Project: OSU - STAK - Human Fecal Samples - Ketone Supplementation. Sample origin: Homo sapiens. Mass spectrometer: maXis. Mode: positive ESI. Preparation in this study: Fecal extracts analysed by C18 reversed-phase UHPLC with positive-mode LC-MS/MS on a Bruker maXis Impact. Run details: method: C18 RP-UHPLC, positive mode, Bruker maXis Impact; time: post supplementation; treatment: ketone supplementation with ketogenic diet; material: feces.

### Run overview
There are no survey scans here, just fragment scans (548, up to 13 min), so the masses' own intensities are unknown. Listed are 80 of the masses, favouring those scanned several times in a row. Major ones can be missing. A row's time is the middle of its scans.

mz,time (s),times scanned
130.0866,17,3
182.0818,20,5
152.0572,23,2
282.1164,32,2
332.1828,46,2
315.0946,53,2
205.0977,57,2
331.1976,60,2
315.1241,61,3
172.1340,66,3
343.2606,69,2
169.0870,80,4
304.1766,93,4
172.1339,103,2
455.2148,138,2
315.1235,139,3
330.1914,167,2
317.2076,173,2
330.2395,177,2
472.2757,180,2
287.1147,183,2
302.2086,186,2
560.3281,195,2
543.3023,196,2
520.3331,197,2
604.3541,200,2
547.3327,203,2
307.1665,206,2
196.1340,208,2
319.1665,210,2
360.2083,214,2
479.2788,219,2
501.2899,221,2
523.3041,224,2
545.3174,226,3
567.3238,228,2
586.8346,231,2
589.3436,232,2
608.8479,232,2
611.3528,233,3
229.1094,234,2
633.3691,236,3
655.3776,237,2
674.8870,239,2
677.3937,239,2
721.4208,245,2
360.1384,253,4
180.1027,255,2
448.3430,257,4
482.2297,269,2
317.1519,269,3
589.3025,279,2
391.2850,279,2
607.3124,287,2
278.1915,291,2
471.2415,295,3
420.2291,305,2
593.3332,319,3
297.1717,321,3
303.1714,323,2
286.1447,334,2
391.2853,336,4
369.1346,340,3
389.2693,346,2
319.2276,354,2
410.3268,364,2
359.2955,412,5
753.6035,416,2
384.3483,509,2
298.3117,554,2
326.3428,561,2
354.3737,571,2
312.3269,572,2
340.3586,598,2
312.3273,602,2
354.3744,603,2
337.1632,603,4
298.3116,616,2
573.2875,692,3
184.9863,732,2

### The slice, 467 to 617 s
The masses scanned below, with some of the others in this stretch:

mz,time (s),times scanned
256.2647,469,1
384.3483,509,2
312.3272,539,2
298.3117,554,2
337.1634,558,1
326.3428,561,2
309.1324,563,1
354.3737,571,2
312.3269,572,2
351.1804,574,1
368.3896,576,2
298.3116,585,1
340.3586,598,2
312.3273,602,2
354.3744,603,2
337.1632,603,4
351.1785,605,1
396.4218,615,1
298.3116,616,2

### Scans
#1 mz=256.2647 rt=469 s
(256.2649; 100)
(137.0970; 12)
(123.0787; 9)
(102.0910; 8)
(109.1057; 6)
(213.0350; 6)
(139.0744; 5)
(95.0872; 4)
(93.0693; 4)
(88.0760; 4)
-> Composition C16H34NO+; not identified further. A better scan would help confirm this.

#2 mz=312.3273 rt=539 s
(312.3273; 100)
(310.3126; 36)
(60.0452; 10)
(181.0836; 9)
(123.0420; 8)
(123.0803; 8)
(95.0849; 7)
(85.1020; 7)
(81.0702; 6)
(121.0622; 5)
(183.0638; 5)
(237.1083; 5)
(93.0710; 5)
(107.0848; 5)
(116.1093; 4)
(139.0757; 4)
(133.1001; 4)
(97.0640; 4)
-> C20H42NO+; most likely C20H41NO as [M+H]+. No structure assigned.

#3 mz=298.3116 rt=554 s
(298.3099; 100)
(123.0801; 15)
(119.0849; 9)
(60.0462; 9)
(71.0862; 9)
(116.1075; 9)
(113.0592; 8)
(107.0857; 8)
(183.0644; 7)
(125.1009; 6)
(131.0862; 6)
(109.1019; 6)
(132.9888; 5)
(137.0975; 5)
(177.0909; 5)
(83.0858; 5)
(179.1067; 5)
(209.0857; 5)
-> C19H40NO+; most likely C19H39NO as [M+H]+. No structure assigned.

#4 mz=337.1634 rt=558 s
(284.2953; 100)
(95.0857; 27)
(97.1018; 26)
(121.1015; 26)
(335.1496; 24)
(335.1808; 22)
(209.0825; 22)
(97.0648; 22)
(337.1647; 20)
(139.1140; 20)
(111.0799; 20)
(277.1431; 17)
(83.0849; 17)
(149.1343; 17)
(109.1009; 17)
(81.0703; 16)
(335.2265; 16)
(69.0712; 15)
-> Mass differences fit C2H4O2 to 277.1431. By mass alone: 121.1015 C9H13+, 109.1009 C8H13+, 97.1018 C7H13+, 95.0857 C7H11+, 83.0849 C6H11+, 81.0703 C6H9+, 69.0712 C5H9+.

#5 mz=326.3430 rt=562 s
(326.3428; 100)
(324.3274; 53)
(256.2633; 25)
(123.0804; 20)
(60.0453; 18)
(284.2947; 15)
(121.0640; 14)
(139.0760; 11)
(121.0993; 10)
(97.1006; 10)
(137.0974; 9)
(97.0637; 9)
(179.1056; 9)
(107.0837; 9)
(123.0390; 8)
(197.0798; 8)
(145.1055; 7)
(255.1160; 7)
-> Tentative composition C21H44NO+.

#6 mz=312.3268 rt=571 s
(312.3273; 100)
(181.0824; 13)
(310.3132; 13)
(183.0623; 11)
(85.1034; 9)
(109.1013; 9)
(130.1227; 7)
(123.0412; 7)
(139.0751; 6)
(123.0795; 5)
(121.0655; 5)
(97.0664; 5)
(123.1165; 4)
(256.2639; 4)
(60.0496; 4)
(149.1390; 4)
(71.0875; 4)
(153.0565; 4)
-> C20H42NO+; most likely C20H41NO as [M+H]+. No structure assigned.

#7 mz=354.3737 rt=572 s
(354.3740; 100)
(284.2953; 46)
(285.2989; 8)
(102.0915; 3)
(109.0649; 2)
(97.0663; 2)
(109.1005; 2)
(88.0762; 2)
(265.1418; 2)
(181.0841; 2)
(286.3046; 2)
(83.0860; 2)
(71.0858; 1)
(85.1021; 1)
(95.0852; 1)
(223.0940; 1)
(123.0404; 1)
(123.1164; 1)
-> C23H48NO+; most likely C23H47NO as [M+H]+. No structure assigned.
Fragment ions: m/z 102.0915 C5H12NO+ | m/z 109.1005 C8H13+ | m/z 284.2953 C18H38NO+ (loss of C5H10) | m/z 354.3740 precursor

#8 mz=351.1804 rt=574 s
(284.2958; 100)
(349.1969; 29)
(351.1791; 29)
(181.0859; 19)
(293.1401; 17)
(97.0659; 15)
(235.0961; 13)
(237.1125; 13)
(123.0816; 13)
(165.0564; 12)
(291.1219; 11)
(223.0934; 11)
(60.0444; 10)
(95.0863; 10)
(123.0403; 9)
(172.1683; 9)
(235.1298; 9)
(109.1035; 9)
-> Tentative composition C17H28NaO6+. A better scan would help confirm this.

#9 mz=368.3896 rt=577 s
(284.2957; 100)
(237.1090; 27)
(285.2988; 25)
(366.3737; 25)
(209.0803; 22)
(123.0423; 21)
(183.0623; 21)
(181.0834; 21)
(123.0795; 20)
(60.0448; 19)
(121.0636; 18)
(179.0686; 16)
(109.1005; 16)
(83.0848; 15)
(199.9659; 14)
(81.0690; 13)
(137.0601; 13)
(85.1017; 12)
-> Tentative composition C24H50NO+.

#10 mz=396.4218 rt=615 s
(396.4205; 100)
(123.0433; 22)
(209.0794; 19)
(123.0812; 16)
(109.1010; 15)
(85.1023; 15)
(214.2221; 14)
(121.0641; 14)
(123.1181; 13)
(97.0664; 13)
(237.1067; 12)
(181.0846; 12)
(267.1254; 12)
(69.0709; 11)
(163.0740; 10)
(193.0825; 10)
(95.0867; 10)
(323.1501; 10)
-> By mass alone: 123.1181 C9H15+, 109.1010 C8H13+, 95.0867 C7H11+, 85.1023 C6H13+, 69.0709 C5H9+.

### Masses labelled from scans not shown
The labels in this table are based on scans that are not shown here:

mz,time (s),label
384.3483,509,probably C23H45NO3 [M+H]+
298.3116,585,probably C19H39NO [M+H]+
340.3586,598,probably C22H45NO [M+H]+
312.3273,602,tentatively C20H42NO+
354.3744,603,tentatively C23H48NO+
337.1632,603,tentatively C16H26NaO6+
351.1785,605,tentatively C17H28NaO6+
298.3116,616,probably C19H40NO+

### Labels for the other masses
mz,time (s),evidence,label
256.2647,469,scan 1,probably C16H34NO+
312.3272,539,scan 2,probably C20H41NO [M+H]+
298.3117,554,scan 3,probably C19H39NO [M+H]+
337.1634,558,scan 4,unlabelled
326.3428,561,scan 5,tentatively C21H44NO+
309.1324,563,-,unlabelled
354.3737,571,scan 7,probably C23H47NO [M+H]+
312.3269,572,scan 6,probably C20H41NO [M+H]+
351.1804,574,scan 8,tentatively C17H28NaO6+
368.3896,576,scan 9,tentatively C24H50NO+
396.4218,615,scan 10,unlabelled